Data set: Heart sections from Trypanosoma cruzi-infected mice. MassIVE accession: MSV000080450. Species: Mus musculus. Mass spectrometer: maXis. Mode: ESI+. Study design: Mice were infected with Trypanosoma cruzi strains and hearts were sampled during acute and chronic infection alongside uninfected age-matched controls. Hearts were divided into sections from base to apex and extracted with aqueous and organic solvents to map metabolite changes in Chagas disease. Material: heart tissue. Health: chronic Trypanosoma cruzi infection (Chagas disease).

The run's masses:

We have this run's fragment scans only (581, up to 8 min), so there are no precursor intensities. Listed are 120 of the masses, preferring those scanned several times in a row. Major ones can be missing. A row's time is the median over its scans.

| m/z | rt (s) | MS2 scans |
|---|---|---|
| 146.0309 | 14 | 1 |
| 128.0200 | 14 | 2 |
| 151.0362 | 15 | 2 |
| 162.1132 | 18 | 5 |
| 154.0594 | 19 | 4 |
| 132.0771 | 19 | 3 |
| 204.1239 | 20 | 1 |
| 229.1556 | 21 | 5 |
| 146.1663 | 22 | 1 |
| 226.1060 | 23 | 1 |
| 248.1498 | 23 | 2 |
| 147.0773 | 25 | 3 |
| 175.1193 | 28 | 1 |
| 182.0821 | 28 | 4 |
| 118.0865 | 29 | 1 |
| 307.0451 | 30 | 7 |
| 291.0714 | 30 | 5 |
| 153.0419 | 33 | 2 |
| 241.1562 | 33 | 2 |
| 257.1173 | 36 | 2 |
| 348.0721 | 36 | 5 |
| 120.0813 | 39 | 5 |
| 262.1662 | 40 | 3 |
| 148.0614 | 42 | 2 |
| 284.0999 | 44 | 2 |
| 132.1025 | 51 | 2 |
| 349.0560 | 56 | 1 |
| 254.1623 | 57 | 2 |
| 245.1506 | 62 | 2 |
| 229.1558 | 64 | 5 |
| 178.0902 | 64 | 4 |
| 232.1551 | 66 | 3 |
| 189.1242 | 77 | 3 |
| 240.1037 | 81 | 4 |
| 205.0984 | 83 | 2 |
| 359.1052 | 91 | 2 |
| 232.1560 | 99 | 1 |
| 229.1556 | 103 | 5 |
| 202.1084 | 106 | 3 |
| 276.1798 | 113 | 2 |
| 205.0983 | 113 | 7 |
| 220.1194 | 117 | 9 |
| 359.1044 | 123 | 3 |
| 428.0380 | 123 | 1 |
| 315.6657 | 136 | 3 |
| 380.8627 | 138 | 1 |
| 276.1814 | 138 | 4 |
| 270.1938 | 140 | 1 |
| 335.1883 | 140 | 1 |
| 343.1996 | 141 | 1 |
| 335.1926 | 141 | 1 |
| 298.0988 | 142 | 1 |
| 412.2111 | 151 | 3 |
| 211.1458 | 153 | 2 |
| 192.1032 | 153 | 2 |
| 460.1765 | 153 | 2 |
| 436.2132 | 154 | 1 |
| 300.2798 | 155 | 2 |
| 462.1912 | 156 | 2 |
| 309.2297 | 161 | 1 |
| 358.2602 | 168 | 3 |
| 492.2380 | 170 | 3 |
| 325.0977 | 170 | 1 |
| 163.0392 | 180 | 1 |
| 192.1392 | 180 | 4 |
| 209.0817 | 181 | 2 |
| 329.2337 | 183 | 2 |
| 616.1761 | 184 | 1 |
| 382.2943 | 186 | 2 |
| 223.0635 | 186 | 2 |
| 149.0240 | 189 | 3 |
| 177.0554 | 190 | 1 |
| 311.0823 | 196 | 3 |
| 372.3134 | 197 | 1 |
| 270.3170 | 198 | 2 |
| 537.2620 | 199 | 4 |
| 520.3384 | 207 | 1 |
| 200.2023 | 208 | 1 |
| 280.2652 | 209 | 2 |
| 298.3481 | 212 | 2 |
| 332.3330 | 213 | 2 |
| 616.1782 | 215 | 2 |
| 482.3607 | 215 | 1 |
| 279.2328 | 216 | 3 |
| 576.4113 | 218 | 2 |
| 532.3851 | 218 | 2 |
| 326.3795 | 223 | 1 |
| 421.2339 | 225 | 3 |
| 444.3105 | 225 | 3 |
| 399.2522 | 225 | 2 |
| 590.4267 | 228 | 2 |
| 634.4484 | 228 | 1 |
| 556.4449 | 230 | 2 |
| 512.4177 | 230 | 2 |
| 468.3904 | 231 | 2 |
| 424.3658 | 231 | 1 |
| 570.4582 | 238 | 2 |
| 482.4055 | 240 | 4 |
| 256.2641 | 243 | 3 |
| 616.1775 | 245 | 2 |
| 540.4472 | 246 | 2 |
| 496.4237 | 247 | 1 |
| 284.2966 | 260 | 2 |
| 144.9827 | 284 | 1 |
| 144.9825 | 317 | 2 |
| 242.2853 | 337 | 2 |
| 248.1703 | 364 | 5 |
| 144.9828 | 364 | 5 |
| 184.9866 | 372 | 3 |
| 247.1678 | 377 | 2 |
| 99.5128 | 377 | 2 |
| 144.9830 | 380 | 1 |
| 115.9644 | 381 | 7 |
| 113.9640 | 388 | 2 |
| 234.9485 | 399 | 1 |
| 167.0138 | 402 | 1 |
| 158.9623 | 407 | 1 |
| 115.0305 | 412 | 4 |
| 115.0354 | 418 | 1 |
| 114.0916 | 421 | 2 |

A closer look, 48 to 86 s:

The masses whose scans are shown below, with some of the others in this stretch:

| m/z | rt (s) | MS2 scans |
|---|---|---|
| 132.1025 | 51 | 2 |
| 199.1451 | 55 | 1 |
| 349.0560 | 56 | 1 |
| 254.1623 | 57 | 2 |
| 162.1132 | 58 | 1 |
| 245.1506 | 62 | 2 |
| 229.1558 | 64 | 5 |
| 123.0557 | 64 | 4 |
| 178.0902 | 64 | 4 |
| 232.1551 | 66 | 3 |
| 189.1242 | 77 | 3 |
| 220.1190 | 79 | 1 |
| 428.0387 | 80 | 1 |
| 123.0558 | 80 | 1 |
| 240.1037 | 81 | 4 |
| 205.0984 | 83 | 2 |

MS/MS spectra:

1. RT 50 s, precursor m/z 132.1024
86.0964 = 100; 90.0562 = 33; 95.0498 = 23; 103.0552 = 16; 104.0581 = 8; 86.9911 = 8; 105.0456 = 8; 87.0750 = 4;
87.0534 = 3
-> Tentatively Leucine, CC(C)CC(N)C(=O)O or a related isomer (C6H13NO2, [M+H]+). Likely class: Carboxylic acids and derivatives.
Assigned peaks: 86.0964 = C5H12N+ (loss of CH2O2); 90.0562 = C3H8NO2+ (loss of C3H6)

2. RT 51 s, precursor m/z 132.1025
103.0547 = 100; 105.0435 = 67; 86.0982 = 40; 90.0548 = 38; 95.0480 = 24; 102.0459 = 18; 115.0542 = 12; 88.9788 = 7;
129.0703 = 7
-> Likely formula C6H13NO2 ([M+H]+, ion C6H14NO2+). Much of the strong signal is not assigned to this ion.

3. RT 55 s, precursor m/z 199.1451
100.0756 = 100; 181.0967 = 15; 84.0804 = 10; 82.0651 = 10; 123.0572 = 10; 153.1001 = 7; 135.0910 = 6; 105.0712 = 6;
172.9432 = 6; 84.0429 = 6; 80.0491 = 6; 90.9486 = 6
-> Best ion formula, uncertain: C10H19N2O2+.
Assigned peaks: 80.0491 = C5H6N+; 82.0651 = C5H8N+; 84.0429 = C4H6NO+; 84.0804 = C5H10N+; 100.0756 = C5H10NO+ (loss of C5H9NO); 105.0712 = C8H9+; 135.0910 = C8H11N2+

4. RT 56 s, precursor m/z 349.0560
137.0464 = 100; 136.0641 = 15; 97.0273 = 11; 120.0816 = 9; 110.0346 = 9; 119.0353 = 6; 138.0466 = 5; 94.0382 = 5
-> [M+H]+ of Inosine-5'-monophosphate (C10H13N4O8P); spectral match. O=c1[nH]cnc2c1ncn2C1OC(COP(=O)(O)O)C(O)C1O. Compound class: Purine nucleotides.
Assigned peaks: 110.0346 = C4H4N3O+

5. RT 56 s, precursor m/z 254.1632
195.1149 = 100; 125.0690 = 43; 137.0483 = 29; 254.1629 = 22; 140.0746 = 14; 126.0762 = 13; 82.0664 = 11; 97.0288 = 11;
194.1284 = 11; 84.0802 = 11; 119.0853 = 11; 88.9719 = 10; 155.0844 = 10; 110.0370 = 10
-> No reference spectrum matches. No formula scored well. Fragments with one fitting formula: 84.0802 C5H10N+, 82.0664 C5H8N+.

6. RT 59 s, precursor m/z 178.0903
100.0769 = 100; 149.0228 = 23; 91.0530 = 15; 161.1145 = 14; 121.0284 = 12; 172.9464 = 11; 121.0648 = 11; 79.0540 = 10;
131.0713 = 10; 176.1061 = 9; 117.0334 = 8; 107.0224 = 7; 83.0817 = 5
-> Best ion formula, uncertain: C7H16NO2S+. This scan alone may not settle the call.
Assigned peaks: 79.0540 = C6H7+; 91.0530 = C7H7+; 100.0769 = C5H10NO+ (loss of C2H6OS)

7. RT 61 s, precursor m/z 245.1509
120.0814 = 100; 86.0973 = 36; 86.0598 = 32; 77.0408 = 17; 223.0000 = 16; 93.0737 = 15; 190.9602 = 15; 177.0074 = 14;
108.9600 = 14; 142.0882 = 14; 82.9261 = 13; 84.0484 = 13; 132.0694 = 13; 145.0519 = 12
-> Ion formula C11H21N2O4+; adduct and structure open. Likely class: Carboxylic acids and derivatives. This scan alone may not settle the call.
Assigned peaks: 86.0598 = C4H8NO+; 86.0973 = C5H12N+; 120.0814 = C8H10N+

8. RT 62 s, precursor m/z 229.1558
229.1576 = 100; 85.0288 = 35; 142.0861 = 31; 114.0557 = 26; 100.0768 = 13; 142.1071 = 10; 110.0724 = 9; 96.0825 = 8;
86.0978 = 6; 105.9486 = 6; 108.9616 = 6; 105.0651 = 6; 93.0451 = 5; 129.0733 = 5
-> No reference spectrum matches. Formula candidates: C11H21N2O3+, score 0.47. Fragments with one fitting formula: 114.0557 C5H8NO2+, 96.0825 C6H10N+, 86.0978 C5H12N+, 85.0288 C4H5O2+. Often a marker: 86.0978 (leucine or isoleucine immonium); isomers are possible.

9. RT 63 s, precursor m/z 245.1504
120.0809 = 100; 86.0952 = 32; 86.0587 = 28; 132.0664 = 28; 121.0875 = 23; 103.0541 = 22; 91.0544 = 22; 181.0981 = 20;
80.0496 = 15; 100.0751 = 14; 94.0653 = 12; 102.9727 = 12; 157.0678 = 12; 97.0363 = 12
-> Ion formula C11H21N2O4+; adduct and structure open. Likely class: Carboxylic acids and derivatives. This scan alone may not settle the call.
Assigned peaks: 80.0496 = C5H6N+; 86.0587 = C4H8NO+; 86.0952 = C5H12N+; 91.0544 = C7H7+; 94.0653 = C6H8N+; 100.0751 = C5H10NO+; 103.0541 = C8H7+; 120.0809 = C8H10N+; 121.0875 = C5H13O3+; 132.0664 = C5H10NO3+; 181.0981 = C9H13N2O2+

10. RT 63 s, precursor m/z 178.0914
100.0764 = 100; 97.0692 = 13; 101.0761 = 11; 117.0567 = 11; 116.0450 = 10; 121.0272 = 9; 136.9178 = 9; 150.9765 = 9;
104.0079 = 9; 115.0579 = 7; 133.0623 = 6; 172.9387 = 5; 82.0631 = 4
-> Best ion formula, uncertain: C7H16NO2S+. This scan alone may not settle the call.
Assigned peaks: 100.0764 = C5H10NO+ (loss of C2H6OS); 115.0579 = C6H11S+ (loss of CH5NO2)

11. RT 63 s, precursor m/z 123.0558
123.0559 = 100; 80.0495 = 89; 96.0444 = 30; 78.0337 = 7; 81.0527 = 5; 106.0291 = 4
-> [M+H]+ of C6H6N2O: Nicotinamide, NC(=O)c1cccnc1. Likely class: Pyridines and derivatives.
Assigned peaks: 78.0337 = C5H4N+ (loss of CH3NO); 80.0495 = C5H6N+ (loss of HNCO); 96.0444 = C5H6NO+ (loss of HCN); 106.0291 = C6H4NO+ (loss of NH3); 123.0559 = C6H7N2O+ (precursor)
Possible structures for C6H6N2O [M+H]+ (probability): Nicotinamide, NC(=O)c1cccnc1: 91%; none of these: 9%

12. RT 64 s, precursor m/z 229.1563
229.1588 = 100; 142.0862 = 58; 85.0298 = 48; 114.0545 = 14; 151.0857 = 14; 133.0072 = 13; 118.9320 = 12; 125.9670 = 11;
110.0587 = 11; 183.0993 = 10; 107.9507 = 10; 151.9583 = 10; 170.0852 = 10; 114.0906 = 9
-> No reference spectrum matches. Formula candidates: C11H21N2O3+, score 0.12. Fragments with one fitting formula: 85.0298 C4H5O2+.

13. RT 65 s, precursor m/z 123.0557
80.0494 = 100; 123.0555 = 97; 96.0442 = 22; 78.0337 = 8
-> [M+H]+ of C6H6N2O: Nicotinamide, NC(=O)c1cccnc1. Likely class: Pyridines and derivatives.
Assigned peaks: 78.0337 = C5H4N+ (loss of CH3NO); 80.0494 = C5H6N+ (loss of HNCO); 96.0442 = C5H6NO+ (loss of HCN); 123.0555 = C6H7N2O+ (precursor)
Possible structures for C6H6N2O [M+H]+ (probability): Nicotinamide, NC(=O)c1cccnc1: 90%; none of these: 10%

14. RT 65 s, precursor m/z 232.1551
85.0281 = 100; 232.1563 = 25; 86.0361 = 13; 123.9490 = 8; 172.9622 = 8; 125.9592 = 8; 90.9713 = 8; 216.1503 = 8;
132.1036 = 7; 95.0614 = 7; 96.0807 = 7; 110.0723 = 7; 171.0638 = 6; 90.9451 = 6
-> Ion formula C11H22NO4+; adduct and structure open.
Assigned peaks: 85.0281 = C4H5O2+; 96.0807 = C6H10N+; 132.1036 = C6H14NO2+; 232.1563 = C11H22NO4+ (precursor)

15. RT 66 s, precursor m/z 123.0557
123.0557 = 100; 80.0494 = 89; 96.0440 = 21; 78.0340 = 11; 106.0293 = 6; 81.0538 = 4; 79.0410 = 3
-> [M+H]+ of C6H6N2O: Nicotinamide, NC(=O)c1cccnc1. Likely class: Pyridines and derivatives.
Assigned peaks: 78.0340 = C5H4N+ (loss of CH3NO); 80.0494 = C5H6N+ (loss of HNCO); 96.0440 = C5H6NO+ (loss of HCN); 106.0293 = C6H4NO+ (loss of NH3); 123.0557 = C6H7N2O+ (precursor)
Possible structures for C6H6N2O [M+H]+ (probability): Nicotinamide, NC(=O)c1cccnc1: 91%; none of these: 9%

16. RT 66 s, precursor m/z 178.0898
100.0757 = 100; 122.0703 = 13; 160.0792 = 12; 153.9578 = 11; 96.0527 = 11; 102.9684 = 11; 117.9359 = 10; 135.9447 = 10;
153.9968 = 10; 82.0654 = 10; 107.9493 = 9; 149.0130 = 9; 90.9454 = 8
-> Likely formula C7H15NO2S ([M+H]+, ion C7H16NO2S+).
Assigned peaks: 82.0654 = C5H8N+; 100.0757 = C5H10NO+ (loss of C2H6OS); 160.0792 = C7H14NOS+ (loss of H2O)

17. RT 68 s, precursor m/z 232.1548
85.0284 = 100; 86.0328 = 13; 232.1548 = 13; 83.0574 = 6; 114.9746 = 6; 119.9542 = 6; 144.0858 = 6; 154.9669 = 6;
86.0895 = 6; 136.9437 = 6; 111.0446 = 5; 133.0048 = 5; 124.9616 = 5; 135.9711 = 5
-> Ion formula C11H22NO4+; adduct and structure open.
Assigned peaks: 85.0284 = C4H5O2+; 111.0446 = C6H7O2+; 232.1548 = C11H22NO4+ (precursor)

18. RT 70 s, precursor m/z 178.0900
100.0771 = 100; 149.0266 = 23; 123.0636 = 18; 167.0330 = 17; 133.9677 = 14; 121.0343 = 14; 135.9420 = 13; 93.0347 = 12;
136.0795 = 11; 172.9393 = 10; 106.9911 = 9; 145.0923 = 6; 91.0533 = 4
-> Best ion formula, uncertain: C7H16NO2S+. This scan alone may not settle the call.
Assigned peaks: 91.0533 = C7H7+; 93.0347 = C6H5O+; 100.0771 = C5H10NO+ (loss of C2H6OS); 136.0795 = C5H14NOS+ (loss of C2H2O)

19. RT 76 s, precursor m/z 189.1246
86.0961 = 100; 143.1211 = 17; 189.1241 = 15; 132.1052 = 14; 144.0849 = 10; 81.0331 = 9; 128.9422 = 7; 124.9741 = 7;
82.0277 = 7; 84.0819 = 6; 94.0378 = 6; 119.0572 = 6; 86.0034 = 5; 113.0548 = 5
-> Likely formula C8H16N2O3 ([M+H]+, ion C8H17N2O3+). Likely class: Carboxylic acids and derivatives.
Assigned peaks: 81.0331 = C5H5O+; 82.0277 = C4H4NO+; 84.0819 = C5H10N+; 86.0961 = C5H12N+; 189.1241 = C8H17N2O3+ (precursor)
Possible structures for C8H16N2O3 [M+H]+ (probability): Gly-Ile, CCC(C)C(NC(=O)CN)C(=O)O: 15%; Gly-Leu, CC(C)CC(NC(=O)CN)C(=O)O: 12%; none of these: 73%

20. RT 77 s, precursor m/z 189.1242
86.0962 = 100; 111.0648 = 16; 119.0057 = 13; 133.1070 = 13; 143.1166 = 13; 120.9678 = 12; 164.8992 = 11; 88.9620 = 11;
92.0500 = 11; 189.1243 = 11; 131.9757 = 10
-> Likely formula C8H16N2O3 ([M+H]+, ion C8H17N2O3+). Likely class: Carboxylic acids and derivatives.
Assigned peaks: 86.0962 = C5H12N+; 92.0500 = C6H6N+; 143.1166 = C7H15N2O+ (loss of CH2O2); 189.1243 = C8H17N2O3+ (precursor)
Possible structures for C8H16N2O3 [M+H]+ (probability): Gly-Leu, CC(C)CC(NC(=O)CN)C(=O)O: 30%; none of these: 70%

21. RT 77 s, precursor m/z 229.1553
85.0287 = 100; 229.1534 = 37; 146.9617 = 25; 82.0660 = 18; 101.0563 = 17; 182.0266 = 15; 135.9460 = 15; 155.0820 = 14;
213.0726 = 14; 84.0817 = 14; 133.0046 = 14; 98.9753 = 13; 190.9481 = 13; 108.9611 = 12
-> Likely formula C11H20N2O3 ([M+H]+, ion C11H21N2O3+). This scan alone may not settle the call.
Assigned peaks: 82.0660 = C5H8N+; 84.0817 = C5H10N+; 85.0287 = C4H5O2+; 155.0820 = C7H11N2O2+ (loss of C4H10O); 229.1534 = C11H21N2O3+ (precursor)

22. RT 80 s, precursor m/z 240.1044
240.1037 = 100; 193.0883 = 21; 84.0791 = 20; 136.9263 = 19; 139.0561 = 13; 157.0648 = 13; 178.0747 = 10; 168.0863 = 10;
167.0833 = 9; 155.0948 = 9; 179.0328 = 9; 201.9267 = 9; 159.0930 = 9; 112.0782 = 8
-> Best ion formula, uncertain: C15H14NO2+. This scan alone may not settle the call.

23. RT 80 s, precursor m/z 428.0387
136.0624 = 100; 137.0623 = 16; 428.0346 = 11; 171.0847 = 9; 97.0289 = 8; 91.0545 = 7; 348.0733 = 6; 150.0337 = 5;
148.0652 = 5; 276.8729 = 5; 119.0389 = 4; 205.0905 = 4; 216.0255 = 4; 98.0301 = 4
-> [M+H]+ of C10H15N5O10P2: Adenosine 5'-diphosphate, Nc1ncnc2c1ncn2C1OC(COP(=O)(O)OP(=O)(O)O)C(O)C1O, or an isomer much like it.
Assigned peaks: 91.0545 = C7H7+; 97.0289 = C5H5O2+; 348.0733 = C10H15N5O7P+ (loss of HPO3); 428.0346 = C10H16N5O10P2+ (precursor)
Possible structures for C10H15N5O10P2 [M+H]+ (probability): Adenosine 5'-diphosphate, Nc1ncnc2c1ncn2C1OC(COP(=O)(O)OP(=O)(O)O)C(O)C1O: 45%; Adenosine 3',5'-diphosphate, Nc1ncnc2c1ncn2C1OC(COP(=O)(O)O)C(OP(=O)(O)O)C1O: 14%; adenosine-2'-5'-diphosphate, Nc1ncnc2c1ncn2C1OC(COP(=O)(O)O)C(O)C1OP(=O)(O)O: 3%; Nc1ncnc2c1ncn2C1(P(=O)(O)OP(=O)(O)O)OC(CO)C(O)C1O: 3%; N=c1ncn(P(=O)(O)O)c2c1ncn2C1OC(COP(=O)(O)O)C(O)C1O: 3%; none of these: 32%

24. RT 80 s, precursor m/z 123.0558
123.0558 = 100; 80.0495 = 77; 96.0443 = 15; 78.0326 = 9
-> [M+H]+ of C6H6N2O: Nicotinamide, NC(=O)c1cccnc1. Likely class: Pyridines and derivatives.
Assigned peaks: 78.0326 = C5H4N+ (loss of CH3NO); 80.0495 = C5H6N+ (loss of HNCO); 96.0443 = C5H6NO+ (loss of HCN); 123.0558 = C6H7N2O+ (precursor)
Possible structures for C6H6N2O [M+H]+ (probability): Nicotinamide, NC(=O)c1cccnc1: 90%; none of these: 10%

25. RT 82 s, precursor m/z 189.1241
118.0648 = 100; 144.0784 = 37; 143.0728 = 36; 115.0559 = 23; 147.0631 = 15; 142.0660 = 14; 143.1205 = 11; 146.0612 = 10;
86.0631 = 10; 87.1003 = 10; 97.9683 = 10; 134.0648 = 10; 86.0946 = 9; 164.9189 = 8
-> Likely formula C8H16N2O3 ([M+H]+, ion C8H17N2O3+). Likely class: Carboxylic acids and derivatives. This scan alone may not settle the call.
Assigned peaks: 118.0648 = C8H8N+
Possible structures for C8H16N2O3 [M+H]+ (probability): Gly-Leu, CC(C)CC(NC(=O)CN)C(=O)O: 27%; none of these: 73%

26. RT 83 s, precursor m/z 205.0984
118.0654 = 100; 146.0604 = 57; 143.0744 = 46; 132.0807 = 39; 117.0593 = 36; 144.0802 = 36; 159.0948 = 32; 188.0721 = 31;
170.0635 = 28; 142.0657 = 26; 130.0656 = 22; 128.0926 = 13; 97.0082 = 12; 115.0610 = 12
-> Tentative: Tryptophan (C11H12N2O2, [M+H]+), NC(Cc1c[nH]c2ccccc12)C(=O)O, or a close isomer. Compound class: Indoles and derivatives.
Assigned peaks: 118.0654 = C8H8N+ (loss of C3H5NO2); 130.0656 = C9H8N+ (loss of C2H5NO2); 132.0807 = C9H10N+ (loss of C2H3NO2); 142.0657 = C10H8N+ (loss of CH5NO2); 144.0802 = C10H10N+ (loss of CH3NO2); 146.0604 = C9H8NO+ (loss of C2H5NO); 188.0721 = C11H10NO2+ (loss of NH3)

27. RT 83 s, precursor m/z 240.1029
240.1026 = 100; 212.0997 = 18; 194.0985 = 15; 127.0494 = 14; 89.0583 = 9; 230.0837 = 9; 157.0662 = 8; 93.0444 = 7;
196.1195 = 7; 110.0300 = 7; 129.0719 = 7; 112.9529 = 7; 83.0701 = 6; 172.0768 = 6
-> Best ion formula, uncertain: C15H14NO2+. This scan alone may not settle the call.

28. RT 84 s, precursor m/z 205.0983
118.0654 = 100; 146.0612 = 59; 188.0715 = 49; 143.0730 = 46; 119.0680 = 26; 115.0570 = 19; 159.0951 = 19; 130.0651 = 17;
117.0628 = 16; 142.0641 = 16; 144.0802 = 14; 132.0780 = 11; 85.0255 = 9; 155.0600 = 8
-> Likely formula C11H12N2O2 ([M+H]+, ion C11H13N2O2+).
Assigned peaks: 118.0654 = C8H8N+ (loss of C3H5NO2); 130.0651 = C9H8N+ (loss of C2H5NO2); 142.0641 = C10H8N+ (loss of CH5NO2); 144.0802 = C10H10N+ (loss of CH3NO2); 146.0612 = C9H8NO+ (loss of C2H5NO); 155.0600 = C10H7N2+; 188.0715 = C11H10NO2+ (loss of NH3)

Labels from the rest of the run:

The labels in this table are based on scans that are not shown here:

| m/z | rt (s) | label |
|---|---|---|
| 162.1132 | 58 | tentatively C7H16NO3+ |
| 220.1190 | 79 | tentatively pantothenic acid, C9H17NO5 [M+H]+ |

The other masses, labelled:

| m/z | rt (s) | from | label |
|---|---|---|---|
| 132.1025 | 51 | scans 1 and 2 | tentatively Leucine or an isomer, C6H13NO2 [M+H]+ |
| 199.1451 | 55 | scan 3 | tentatively C10H19N2O2+ |
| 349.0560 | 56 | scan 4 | putatively Inosine-5'-monophosphate, C10H13N4O8P [M+H]+ |
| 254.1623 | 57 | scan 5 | not assigned |
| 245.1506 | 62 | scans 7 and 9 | probably C11H21N2O4+ |
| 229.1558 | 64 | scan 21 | probably C11H20N2O3 [M+H]+ |
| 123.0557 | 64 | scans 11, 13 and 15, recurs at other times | Nicotinamide, C6H6N2O [M+H]+ (perhaps background, or a peak's tail) |
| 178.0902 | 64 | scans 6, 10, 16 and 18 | probably C7H15NO2S [M+H]+ |
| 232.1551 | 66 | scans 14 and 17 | C11H22NO4+ |
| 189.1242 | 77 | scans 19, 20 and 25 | probably C8H16N2O3 [M+H]+ |
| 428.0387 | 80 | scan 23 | Adenosine 5'-diphosphate or an isomer, C10H15N5O10P2 [M+H]+ |
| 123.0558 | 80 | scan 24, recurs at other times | Nicotinamide, C6H6N2O [M+H]+ (perhaps background, or a peak's tail) |
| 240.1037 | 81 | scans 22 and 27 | tentatively C15H14NO2+ |
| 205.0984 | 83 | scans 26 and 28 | tentatively Tryptophan or an isomer, C11H12N2O2 [M+H]+ |